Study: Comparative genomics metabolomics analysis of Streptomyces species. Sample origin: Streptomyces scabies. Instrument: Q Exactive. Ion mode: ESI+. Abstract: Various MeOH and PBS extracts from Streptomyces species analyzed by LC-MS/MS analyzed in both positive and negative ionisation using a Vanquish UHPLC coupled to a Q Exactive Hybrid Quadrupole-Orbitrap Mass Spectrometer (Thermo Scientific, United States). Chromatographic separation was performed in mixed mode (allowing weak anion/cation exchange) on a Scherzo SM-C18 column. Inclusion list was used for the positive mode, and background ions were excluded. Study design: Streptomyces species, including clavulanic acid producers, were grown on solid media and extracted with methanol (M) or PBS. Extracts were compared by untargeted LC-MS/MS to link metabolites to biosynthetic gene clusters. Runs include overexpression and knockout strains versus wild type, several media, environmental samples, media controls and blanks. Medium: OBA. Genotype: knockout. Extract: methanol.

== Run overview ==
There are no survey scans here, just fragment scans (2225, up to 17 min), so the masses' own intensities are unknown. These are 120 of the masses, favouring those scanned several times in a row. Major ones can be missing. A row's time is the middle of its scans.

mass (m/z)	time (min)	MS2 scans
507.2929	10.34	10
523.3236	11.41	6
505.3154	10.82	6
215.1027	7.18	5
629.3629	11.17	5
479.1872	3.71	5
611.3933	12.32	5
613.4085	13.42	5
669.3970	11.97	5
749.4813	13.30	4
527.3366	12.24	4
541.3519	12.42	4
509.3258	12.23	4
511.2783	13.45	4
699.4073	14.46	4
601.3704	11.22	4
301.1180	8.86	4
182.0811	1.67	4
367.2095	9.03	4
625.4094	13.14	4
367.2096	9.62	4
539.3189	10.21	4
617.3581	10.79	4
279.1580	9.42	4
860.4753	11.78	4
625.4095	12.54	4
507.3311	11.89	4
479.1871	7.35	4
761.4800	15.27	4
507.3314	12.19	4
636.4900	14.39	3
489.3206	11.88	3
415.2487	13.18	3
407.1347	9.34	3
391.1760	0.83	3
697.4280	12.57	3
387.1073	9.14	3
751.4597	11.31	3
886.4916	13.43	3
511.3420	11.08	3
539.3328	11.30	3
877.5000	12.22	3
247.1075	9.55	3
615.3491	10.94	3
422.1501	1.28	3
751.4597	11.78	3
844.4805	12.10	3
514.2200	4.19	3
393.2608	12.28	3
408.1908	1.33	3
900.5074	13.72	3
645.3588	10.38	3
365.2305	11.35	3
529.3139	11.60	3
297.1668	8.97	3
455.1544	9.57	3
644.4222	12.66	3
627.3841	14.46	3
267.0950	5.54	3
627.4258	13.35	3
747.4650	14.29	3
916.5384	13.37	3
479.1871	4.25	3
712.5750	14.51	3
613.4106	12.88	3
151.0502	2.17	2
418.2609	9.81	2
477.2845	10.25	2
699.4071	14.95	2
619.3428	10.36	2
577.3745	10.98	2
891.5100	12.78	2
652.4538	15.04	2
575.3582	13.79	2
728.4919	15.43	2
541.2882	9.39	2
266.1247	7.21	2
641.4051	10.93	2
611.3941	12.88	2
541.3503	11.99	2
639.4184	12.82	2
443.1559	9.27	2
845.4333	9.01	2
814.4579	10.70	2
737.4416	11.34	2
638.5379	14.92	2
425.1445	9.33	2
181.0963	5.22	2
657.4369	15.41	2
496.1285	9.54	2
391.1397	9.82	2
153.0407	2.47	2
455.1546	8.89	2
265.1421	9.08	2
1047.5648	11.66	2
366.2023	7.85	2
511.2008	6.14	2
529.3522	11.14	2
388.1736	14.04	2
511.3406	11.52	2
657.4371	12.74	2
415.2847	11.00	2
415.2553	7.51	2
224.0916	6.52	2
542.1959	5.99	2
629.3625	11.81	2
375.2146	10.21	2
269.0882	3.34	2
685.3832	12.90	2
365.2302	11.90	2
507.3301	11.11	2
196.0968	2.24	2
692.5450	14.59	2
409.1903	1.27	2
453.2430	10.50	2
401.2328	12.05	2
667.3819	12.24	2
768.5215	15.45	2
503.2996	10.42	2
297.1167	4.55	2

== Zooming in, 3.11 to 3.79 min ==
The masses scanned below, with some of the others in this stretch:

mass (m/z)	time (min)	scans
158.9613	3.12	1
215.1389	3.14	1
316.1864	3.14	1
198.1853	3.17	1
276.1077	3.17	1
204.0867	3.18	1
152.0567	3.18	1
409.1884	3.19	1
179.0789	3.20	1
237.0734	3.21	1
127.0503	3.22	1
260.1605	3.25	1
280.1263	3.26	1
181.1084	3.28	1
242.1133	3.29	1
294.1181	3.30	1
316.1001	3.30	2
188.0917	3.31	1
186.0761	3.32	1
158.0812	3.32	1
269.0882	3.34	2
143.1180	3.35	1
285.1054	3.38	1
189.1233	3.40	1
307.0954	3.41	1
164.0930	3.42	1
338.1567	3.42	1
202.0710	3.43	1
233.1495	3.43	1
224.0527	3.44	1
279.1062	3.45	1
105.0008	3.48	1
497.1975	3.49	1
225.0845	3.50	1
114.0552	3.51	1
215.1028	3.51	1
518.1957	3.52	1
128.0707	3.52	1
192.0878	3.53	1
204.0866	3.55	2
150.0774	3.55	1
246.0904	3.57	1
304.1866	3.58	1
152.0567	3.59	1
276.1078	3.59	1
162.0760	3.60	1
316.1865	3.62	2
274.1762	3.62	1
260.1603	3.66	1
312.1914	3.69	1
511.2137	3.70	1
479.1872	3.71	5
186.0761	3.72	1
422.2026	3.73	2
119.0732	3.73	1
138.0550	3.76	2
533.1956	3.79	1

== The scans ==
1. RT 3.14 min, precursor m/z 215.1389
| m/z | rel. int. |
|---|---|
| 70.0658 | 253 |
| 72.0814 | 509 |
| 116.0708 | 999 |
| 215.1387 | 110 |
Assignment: Likely Valylproline, CC(C)C(N)C(=O)N1CCCC1C(=O)O or a close isomer (C10H18N2O3, [M+H]+).
Peaks:
  70.0658 C4H8N+
  72.0814 C4H10N+
  116.0708 C5H10NO2+ loss of C5H9NO
  215.1387 C10H19N2O3+ precursor

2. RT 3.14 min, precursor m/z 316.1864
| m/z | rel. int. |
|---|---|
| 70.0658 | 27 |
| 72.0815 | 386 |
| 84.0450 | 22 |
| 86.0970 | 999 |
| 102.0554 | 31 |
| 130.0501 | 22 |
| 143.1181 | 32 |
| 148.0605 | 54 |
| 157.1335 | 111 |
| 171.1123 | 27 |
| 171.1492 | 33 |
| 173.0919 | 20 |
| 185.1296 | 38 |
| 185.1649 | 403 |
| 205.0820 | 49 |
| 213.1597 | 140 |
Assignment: Likely formula C14H25N3O5 ([M+H]+, ion C14H26N3O5+).
Peaks:
  72.0815 C4H10N+
  86.0970 C5H12N+
  148.0605 C5H10NO4+
  157.1335 C8H17N2O+
  185.1649 C10H21N2O+
  205.0820 C7H13N2O5+
  213.1597 C11H21N2O2+

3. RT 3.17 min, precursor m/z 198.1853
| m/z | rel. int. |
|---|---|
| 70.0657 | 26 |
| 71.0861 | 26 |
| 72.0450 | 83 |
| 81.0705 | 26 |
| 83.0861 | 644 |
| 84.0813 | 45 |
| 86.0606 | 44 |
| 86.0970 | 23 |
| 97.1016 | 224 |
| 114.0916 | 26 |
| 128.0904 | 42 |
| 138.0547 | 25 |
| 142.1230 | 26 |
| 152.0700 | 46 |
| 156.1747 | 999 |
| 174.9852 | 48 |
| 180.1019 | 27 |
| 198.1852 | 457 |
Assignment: Likely formula C12H23NO ([M+H]+, ion C12H24NO+).
Peaks:
  72.0450 C3H6NO+
  83.0861 C6H11+
  84.0813 C5H10N+
  86.0606 C4H8NO+
  97.1016 C7H13+
  156.1747 C10H22N+ loss of C2H2O
  198.1852 C12H24NO+ precursor

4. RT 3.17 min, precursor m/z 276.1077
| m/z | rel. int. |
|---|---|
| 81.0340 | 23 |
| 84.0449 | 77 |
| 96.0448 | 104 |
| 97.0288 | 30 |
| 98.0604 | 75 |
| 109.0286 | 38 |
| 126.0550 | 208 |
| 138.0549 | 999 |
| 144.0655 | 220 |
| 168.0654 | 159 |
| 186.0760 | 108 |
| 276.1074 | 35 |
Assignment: Ion formula C11H18NO7+; adduct and structure open. Likely class: Organooxygen compounds.
Peaks:
  84.0449 C4H6NO+
  96.0448 C5H6NO+
  98.0604 C5H8NO+
  126.0550 C6H8NO2+
  138.0549 C7H8NO2+
  144.0655 C6H10NO3+
  168.0654 C8H10NO3+
  186.0760 C8H12NO4+ loss of C3H6O3
  276.1074 C11H18NO7+ precursor

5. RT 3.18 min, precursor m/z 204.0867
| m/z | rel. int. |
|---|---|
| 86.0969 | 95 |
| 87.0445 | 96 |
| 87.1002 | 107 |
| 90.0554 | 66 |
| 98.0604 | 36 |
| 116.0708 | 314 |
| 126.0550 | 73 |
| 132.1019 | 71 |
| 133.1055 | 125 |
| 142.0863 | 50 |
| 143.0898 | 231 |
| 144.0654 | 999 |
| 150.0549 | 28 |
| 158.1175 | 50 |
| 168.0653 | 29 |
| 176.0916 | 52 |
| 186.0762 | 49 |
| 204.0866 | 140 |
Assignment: Ion formula C8H14NO5+; adduct and structure open.
Peaks:
  86.0969 C5H12N+
  87.0445 C4H7O2+
  90.0554 C3H8NO2+
  116.0708 C5H10NO2+ loss of C3H4O3
  126.0550 C6H8NO2+ loss of C2H6O3
  132.1019 C6H14NO2+ loss of C2O3
  142.0863 C7H12NO2+ loss of CH2O3
  144.0654 C6H10NO3+ loss of C2H4O2
  176.0916 C7H14NO4+ loss of CO
  186.0762 C8H12NO4+ loss of H2O
  204.0866 C8H14NO5+ precursor

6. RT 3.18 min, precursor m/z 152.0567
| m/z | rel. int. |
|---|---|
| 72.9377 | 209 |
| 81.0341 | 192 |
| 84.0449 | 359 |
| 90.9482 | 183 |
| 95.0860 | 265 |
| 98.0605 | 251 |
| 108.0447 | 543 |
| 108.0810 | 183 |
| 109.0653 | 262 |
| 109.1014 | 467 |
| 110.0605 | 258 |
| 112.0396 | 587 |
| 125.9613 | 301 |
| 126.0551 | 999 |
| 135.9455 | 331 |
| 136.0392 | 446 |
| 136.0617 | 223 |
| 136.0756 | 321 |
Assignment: Best ion formula, uncertain: C5H6N5O+. A better scan would help confirm this. Much of the strong signal is not assigned to this ion.

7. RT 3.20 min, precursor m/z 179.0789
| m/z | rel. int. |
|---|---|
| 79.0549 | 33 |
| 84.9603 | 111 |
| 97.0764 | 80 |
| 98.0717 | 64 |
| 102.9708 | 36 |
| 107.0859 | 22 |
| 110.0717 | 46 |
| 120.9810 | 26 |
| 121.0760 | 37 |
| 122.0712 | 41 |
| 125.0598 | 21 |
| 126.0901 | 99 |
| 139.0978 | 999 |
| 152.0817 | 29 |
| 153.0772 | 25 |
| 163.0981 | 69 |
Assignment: Ion formula C7H12N2NaO2+; adduct and structure open. Another ion of the same compound would help confirm this. Much of the strong signal is not assigned to this ion.

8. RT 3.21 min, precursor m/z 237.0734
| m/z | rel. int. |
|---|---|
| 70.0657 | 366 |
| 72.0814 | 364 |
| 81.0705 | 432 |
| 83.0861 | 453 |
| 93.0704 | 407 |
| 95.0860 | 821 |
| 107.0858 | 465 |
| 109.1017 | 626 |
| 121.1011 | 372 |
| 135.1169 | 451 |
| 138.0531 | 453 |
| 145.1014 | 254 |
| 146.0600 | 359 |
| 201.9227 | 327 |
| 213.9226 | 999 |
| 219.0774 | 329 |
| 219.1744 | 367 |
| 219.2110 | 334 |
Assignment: Low-mass fragments fit 146.0600 C9H8NO+, 109.1017 C8H13+, 107.0858 C8H11+, 95.0860 C7H11+, 93.0704 C7H9+, 83.0861 C6H11+. Formula: undetermined. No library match.

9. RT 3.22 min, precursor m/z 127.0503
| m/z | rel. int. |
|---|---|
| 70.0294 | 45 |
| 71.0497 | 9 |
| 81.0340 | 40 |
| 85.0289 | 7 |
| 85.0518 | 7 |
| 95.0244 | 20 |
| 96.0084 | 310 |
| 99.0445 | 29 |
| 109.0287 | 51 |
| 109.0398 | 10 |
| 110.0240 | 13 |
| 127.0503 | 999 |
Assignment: [M+H]+ of C5H6N2O2; best candidate, uncertain: 2-hydroxy-3-methylpyrimidin-4-one, Cn1c(=O)cc[nH]c1=O.
Peaks:
  70.0294 C3H4NO+ loss of C2H3NO
  95.0244 C4H3N2O+ loss of CH4O
  96.0084 C4H2NO2+ loss of CH5N
  110.0240 C5H4NO2+ loss of NH3
  127.0503 C5H7N2O2+ precursor
Ranked candidates for C5H6N2O2 [M+H]+:
  2-hydroxy-3-methylpyrimidin-4-one, Cn1c(=O)cc[nH]c1=O (0.64)
  something else (0.36)

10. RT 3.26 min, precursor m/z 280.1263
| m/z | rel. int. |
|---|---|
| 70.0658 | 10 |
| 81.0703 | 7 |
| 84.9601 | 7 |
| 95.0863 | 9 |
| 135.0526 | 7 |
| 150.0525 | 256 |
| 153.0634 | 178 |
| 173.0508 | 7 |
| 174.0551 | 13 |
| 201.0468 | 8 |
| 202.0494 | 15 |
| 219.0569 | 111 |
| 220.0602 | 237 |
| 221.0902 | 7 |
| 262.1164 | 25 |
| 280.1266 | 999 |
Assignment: Likely formula C11H19N3O4 ([M+Na]+, ion C11H19N3NaO4+). Another ion of the same compound would help confirm this.
Peaks:
  70.0658 C4H8N+
  150.0525 C6H9NNaO2+
  153.0634 C5H10N2NaO2+
  174.0551 C10H8NO2+
  262.1164 C11H17N3NaO3+ loss of H2O
  280.1266 C11H19N3NaO4+ precursor

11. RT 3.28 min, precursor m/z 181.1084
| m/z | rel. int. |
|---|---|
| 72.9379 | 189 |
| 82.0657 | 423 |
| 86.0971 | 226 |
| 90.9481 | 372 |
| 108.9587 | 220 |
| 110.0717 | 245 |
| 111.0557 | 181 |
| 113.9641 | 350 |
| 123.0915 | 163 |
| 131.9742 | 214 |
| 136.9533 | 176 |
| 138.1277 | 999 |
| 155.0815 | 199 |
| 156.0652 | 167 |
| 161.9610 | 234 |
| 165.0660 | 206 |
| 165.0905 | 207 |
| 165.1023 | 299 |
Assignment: Ion formula C8H13N4O+; adduct and structure open. A better scan would help confirm this. Much of the strong signal is not assigned to this ion.

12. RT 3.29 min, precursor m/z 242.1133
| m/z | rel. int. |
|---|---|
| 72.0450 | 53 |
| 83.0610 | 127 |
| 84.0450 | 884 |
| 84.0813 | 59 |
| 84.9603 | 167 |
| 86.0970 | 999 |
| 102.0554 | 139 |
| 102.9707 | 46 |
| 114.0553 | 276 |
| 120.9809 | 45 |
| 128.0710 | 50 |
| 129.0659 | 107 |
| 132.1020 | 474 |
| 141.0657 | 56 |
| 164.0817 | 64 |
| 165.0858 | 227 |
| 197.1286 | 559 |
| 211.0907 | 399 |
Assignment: Best ion formula, uncertain: C10H16N3O4+. Another ion of the same compound would help confirm this.
Peaks:
  72.0450 C3H6NO+
  83.0610 C4H7N2+
  84.0450 C4H6NO+
  84.0813 C5H10N+
  86.0970 C5H12N+
  102.0554 C4H8NO2+
  114.0553 C5H8NO2+
  128.0710 C6H10NO2+
  129.0659 C5H9N2O2+
  132.1020 C6H14NO2+
  141.0657 C6H9N2O2+
  164.0817 C8H10N3O+ loss of C2H6O3

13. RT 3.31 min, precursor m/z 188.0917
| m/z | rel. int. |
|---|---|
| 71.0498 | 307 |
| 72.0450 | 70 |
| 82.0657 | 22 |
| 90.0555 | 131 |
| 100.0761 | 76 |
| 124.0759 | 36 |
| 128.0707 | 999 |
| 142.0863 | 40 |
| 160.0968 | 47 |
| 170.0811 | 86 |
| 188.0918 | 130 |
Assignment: Likely formula C8H13NO4 ([M+H]+, ion C8H14NO4+).
Peaks:
  71.0498 C4H7O+
  72.0450 C3H6NO+
  90.0555 C3H8NO2+ loss of C5H6O2
  100.0761 C5H10NO+ loss of C3H4O3
  128.0707 C6H10NO2+ loss of C2H4O2
  142.0863 C7H12NO2+ loss of CH2O2
  160.0968 C7H14NO3+ loss of CO
  170.0811 C8H12NO3+ loss of H2O
  188.0918 C8H14NO4+ precursor

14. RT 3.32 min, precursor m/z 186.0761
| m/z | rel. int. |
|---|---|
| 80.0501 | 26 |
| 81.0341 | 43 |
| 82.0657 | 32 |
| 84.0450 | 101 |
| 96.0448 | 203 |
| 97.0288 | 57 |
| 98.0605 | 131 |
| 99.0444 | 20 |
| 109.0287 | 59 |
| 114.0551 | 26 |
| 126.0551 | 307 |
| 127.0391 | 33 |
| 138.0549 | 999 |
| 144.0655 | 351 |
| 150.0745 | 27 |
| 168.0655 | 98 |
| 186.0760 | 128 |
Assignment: Ion formula C8H12NO4+; adduct and structure open.
Peaks:
  81.0341 C5H5O+
  84.0450 C4H6NO+
  96.0448 C5H6NO+ loss of C3H6O3
  97.0288 C5H5O2+ loss of C3H7NO2
  98.0605 C5H8NO+ loss of C3H4O3
  109.0287 C6H5O2+ loss of C2H7NO2
  126.0551 C6H8NO2+ loss of C2H4O2
  138.0549 C7H8NO2+ loss of CH4O2
  144.0655 C6H10NO3+ loss of C2H2O
  168.0655 C8H10NO3+ loss of H2O
  186.0760 C8H12NO4+ precursor

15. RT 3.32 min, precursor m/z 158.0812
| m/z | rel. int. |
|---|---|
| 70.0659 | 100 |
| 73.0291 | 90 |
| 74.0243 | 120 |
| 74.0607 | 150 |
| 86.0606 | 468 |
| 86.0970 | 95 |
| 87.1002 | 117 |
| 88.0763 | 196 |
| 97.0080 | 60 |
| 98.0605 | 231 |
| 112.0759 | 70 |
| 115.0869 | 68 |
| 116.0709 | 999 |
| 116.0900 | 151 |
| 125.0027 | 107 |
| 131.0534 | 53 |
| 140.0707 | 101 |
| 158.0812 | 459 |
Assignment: Ion formula C7H12NO3+; adduct and structure open.
Peaks:
  70.0659 C4H8N+ loss of C3H4O3
  73.0291 C3H5O2+ loss of C4H7NO
  74.0243 C2H4NO2+ loss of C5H8O
  74.0607 C3H8NO+ loss of C4H4O2
  86.0606 C4H8NO+ loss of C3H4O2
  86.0970 C5H12N+ loss of C2O3
  88.0763 C4H10NO+ loss of C3H2O2
  98.0605 C5H8NO+ loss of C2H4O2
  112.0759 C6H10NO+ loss of CH2O2
  116.0709 C5H10NO2+ loss of C2H2O
  140.0707 C7H10NO2+ loss of H2O
  158.0812 C7H12NO3+ precursor

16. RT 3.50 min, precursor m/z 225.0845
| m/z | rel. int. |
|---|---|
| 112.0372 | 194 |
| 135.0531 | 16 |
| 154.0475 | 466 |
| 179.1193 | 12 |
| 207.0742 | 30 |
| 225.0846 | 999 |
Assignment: Likely formula C8H14N2O4 ([M+Na]+, ion C8H14N2NaO4+). Likely class: Carboxylic acids and derivatives.
Peaks:
  112.0372 C3H7NNaO2+
  154.0475 C5H9NNaO3+ loss of C3H5NO
  207.0742 C8H12N2NaO3+ loss of H2O
  225.0846 C8H14N2NaO4+ precursor
Ranked candidates for C8H14N2O4 [M+Na]+:
  Hydroxyprolyl-Alanine, CC(NC(=O)C1CC(O)CN1)C(=O)O (0.12)
  2-[[(2S)-2-acetamidopropanoyl]amino]propanoic acid, CC(=O)NC(C)C(=O)NC(C)C(=O)O (0.12)
  something else (0.76)

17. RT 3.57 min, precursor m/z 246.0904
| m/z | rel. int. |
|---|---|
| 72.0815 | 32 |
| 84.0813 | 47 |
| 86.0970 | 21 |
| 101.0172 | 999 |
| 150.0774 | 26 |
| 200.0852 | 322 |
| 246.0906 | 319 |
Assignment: Likely formula C9H15N3O3S ([M+H]+, ion C9H16N3O3S+). Likely class: Carboxylic acids and derivatives.
Peaks:
  84.0813 C5H10N+
  101.0172 C3H5N2S+
  200.0852 C8H14N3OS+ loss of CH2O2
  246.0906 C9H16N3O3S+ precursor
Ranked candidates for C9H15N3O3S [M+H]+:
  CC(C)C(NC(=O)C1CSC(N)=N1)C(=O)O (in silico) (0.21)
  something else (0.79)

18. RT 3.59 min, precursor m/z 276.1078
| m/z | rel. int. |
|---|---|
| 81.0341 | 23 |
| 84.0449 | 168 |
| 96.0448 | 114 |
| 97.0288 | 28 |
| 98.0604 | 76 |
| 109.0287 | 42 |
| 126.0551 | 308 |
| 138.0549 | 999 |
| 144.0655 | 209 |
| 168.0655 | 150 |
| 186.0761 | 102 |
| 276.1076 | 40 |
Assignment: Ion formula C11H18NO7+; adduct and structure open. Likely class: Organooxygen compounds.
Peaks:
  84.0449 C4H6NO+
  96.0448 C5H6NO+
  98.0604 C5H8NO+
  109.0287 C6H5O2+
  126.0551 C6H8NO2+
  138.0549 C7H8NO2+
  144.0655 C6H10NO3+
  168.0655 C8H10NO3+
  186.0761 C8H12NO4+ loss of C3H6O3
  276.1076 C11H18NO7+ precursor

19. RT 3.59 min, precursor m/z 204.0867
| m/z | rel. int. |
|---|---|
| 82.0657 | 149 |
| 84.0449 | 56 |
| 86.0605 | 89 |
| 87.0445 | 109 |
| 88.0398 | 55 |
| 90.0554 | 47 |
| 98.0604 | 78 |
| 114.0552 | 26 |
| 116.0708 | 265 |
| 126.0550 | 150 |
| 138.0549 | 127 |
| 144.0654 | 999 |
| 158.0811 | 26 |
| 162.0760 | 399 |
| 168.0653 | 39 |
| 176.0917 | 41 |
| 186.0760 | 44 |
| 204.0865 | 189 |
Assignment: Ion formula C8H14NO5+; adduct and structure open. May be an in-source fragment.
Peaks:
  82.0657 C5H8N+
  84.0449 C4H6NO+
  86.0605 C4H8NO+
  87.0445 C4H7O2+
  88.0398 C3H6NO2+
  90.0554 C3H8NO2+
  98.0604 C5H8NO+
  116.0708 C5H10NO2+ loss of C3H4O3
  126.0550 C6H8NO2+ loss of C2H6O3
  138.0549 C7H8NO2+
  144.0654 C6H10NO3+ loss of C2H4O2
  162.0760 C6H12NO4+ loss of C2H2O
  176.0917 C7H14NO4+ loss of CO
  186.0760 C8H12NO4+ loss of H2O
  204.0865 C8H14NO5+ precursor

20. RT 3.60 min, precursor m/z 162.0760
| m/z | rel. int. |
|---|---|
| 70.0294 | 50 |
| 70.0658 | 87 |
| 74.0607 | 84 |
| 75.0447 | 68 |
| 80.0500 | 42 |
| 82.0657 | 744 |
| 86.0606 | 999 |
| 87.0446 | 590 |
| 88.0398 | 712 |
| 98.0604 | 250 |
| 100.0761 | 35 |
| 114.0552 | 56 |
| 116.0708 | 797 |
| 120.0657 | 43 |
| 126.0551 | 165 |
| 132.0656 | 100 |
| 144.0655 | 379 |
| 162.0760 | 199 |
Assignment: Ion formula C6H12NO4+; adduct and structure open.
Peaks:
  70.0294 C3H4NO+ loss of C3H8O3
  70.0658 C4H8N+ loss of C2H4O4
  74.0607 C3H8NO+ loss of C3H4O3
  75.0447 C3H7O2+ loss of C3H5NO2
  80.0500 C5H6N+
  82.0657 C5H8N+ loss of CH4O4
  86.0606 C4H8NO+ loss of C2H4O3
  87.0446 C4H7O2+ loss of C2H5NO2
  88.0398 C3H6NO2+ loss of C3H6O2
  98.0604 C5H8NO+ loss of CH2O2 + H2O
  114.0552 C5H8NO2+ loss of CH4O2
  116.0708 C5H10NO2+ loss of CH2O2
  120.0657 C4H10NO3+ loss of C2H2O
  126.0551 C6H8NO2+ loss of 2 H2O
  132.0656 C5H10NO3+ loss of CH2O
  144.0655 C6H10NO3+ loss of H2O
  162.0760 C6H12NO4+ precursor

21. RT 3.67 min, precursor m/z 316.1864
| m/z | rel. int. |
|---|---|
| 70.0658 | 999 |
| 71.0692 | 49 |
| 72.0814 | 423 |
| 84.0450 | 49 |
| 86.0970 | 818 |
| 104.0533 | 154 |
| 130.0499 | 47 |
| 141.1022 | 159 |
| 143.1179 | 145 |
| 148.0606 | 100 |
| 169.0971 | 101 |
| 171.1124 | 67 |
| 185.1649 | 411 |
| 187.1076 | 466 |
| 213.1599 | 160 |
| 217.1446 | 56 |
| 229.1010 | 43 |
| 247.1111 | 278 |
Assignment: Likely formula C14H25N3O5 ([M+H]+, ion C14H26N3O5+).
Peaks:
  70.0658 C4H8N+
  72.0814 C4H10N+
  84.0450 C4H6NO+
  86.0970 C5H12N+
  130.0499 C5H8NO3+
  141.1022 C7H13N2O+
  143.1179 C7H15N2O+
  148.0606 C5H10NO4+
  169.0971 C8H13N2O2+
  171.1124 C8H15N2O2+
  185.1649 C10H21N2O+
  187.1076 C8H15N2O3+
  213.1599 C11H21N2O2+
  217.1446 C11H21O4+ loss of C3H5N3O

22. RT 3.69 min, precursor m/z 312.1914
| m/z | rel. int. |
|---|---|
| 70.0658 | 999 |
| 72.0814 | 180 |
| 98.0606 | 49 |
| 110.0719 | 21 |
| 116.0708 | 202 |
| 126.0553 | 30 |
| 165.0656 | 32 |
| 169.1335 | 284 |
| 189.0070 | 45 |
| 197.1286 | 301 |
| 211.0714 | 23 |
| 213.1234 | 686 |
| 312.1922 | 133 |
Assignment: C15H25N3O4, seen as [M+H]+. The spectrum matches Val-pro-pro, CC(C)C(N)C(=O)N1CCCC1C(=O)N1CCCC1C(=O)O (MSI level 2).
Peaks:
  70.0658 C4H8N+ pyrrolinium (proline/pyrrolidine immonium)
  72.0814 C4H10N+ valine immonium
  116.0708 C5H10NO2+ (*N1CCCC1C(=O)O)
  169.1335 C9H17N2O+ (*C1CCCN1C(=O)C(N)C(C)C)
  197.1286 C10H17N2O2+ (*C(=O)C1CCCN1C(=O)C(N)C(C)C)
  213.1234 C10H17N2O3+ (*N1CCCC1C(=O)N1CCCC1C(=O)O)
  312.1922 C15H26N3O4+ precursor

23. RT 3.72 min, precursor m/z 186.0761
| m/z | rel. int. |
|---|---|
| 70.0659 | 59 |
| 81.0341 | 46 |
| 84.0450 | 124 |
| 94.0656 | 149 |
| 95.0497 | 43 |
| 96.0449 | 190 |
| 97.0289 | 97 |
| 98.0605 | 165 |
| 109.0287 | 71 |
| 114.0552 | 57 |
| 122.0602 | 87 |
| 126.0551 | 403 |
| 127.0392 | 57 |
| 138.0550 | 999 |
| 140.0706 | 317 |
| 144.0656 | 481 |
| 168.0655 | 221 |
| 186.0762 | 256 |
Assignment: Ion formula C8H12NO4+; adduct and structure open.
Peaks:
  70.0659 C4H8N+
  81.0341 C5H5O+
  84.0450 C4H6NO+
  94.0656 C6H8N+ loss of C2H4O4
  95.0497 C6H7O+ loss of C2H5NO3
  96.0449 C5H6NO+ loss of C3H6O3
  97.0289 C5H5O2+ loss of C3H7NO2
  98.0605 C5H8NO+ loss of C3H4O3
  109.0287 C6H5O2+ loss of C2H7NO2
  114.0552 C5H8NO2+ loss of C3H4O2
  122.0602 C7H8NO+ loss of CH2O2 + H2O
  126.0551 C6H8NO2+ loss of C2H4O2
  127.0392 C6H7O3+ loss of C2H5NO
  138.0550 C7H8NO2+ loss of CH4O2
  140.0706 C7H10NO2+ loss of CH2O2
  144.0656 C6H10NO3+ loss of C2H2O
  168.0655 C8H10NO3+ loss of H2O
  186.0762 C8H12NO4+ precursor

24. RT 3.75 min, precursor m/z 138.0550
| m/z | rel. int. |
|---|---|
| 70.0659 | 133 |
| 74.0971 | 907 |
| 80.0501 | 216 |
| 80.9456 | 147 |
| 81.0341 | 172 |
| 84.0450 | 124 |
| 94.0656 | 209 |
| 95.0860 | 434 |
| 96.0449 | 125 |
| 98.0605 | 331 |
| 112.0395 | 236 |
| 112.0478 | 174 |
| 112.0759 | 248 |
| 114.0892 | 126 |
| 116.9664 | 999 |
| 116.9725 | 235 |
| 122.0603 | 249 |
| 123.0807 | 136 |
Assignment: Best ion formula, uncertain: C7H8NO2+. May be an in-source fragment. Much of the strong signal is not assigned to this ion.

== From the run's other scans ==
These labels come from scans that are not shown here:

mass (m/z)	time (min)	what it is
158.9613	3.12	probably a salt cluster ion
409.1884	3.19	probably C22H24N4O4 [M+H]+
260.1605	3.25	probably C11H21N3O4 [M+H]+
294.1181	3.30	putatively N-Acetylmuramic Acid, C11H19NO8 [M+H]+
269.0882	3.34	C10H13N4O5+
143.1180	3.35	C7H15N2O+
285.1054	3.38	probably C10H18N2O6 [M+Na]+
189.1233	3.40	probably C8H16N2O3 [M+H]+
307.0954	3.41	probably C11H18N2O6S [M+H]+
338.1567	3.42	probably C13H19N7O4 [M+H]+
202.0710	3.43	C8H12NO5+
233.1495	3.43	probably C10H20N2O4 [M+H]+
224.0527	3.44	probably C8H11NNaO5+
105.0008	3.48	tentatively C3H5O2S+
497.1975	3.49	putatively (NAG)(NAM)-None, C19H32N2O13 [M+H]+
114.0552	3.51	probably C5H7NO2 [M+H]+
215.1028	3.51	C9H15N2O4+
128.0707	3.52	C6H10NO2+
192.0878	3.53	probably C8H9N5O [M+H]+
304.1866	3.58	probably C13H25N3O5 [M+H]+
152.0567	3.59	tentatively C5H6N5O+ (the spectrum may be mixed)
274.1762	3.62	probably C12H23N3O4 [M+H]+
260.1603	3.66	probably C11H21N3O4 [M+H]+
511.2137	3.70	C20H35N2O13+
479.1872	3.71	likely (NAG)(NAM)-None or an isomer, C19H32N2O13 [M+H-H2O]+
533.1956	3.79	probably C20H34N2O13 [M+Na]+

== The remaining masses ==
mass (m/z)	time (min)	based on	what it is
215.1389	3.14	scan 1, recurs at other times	likely Valylproline or an isomer, C10H18N2O3 [M+H]+ (perhaps background, or a peak's tail)
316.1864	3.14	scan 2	probably C14H25N3O5 [M+H]+
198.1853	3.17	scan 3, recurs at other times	probably C12H23NO [M+H]+ (perhaps background, or a peak's tail)
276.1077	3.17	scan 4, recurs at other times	C11H18NO7+ (perhaps background, or a peak's tail)
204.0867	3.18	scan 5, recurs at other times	C8H14NO5+ (perhaps background, or a peak's tail)
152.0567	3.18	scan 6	tentatively C5H6N5O+ (the spectrum may be mixed)
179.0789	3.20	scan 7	probably C7H12N2NaO2+ (the spectrum may be mixed)
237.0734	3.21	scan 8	unknown
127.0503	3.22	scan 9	tentatively 2-hydroxy-3-methylpyrimidin-4-one, C5H6N2O2 [M+H]+
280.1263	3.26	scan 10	probably C11H19N3O4 [M+Na]+
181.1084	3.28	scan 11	probably C8H13N4O+ (the spectrum may be mixed)
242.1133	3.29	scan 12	tentatively C10H16N3O4+
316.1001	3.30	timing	probably [M+Na]+ of the molecule that gives 294.1181 (putatively N-Acetylmuramic Acid)
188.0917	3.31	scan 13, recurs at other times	probably C8H13NO4 [M+H]+ (perhaps background, or a peak's tail)
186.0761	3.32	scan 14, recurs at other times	C8H12NO4+ (perhaps background, or a peak's tail)
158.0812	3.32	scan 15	C7H12NO3+
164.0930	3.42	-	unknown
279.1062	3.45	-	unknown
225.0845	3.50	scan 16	probably C8H14N2O4 [M+Na]+
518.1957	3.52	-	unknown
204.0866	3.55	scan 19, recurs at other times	C8H14NO5+ (perhaps background, or a peak's tail)
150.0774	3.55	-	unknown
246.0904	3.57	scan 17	probably C9H15N3O3S [M+H]+
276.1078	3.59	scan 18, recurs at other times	C11H18NO7+ (perhaps background, or a peak's tail)
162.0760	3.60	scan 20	C6H12NO4+
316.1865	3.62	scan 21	probably C14H25N3O5 [M+H]+
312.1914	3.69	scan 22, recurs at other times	putatively Val-pro-pro, C15H25N3O4 [M+H]+ (perhaps background, or a peak's tail)
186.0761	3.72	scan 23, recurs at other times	C8H12NO4+ (perhaps background, or a peak's tail)
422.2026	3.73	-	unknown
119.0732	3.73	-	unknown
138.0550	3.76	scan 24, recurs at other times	tentatively C7H8NO2+ (the spectrum may be mixed) (perhaps background, or a peak's tail)

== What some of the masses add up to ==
- At 3.30 min, 2 masses probably come from one molecule, putatively N-Acetylmuramic Acid (C11H19NO8): 294.1181 [M+H]+ and 316.1001 [M+Na]+.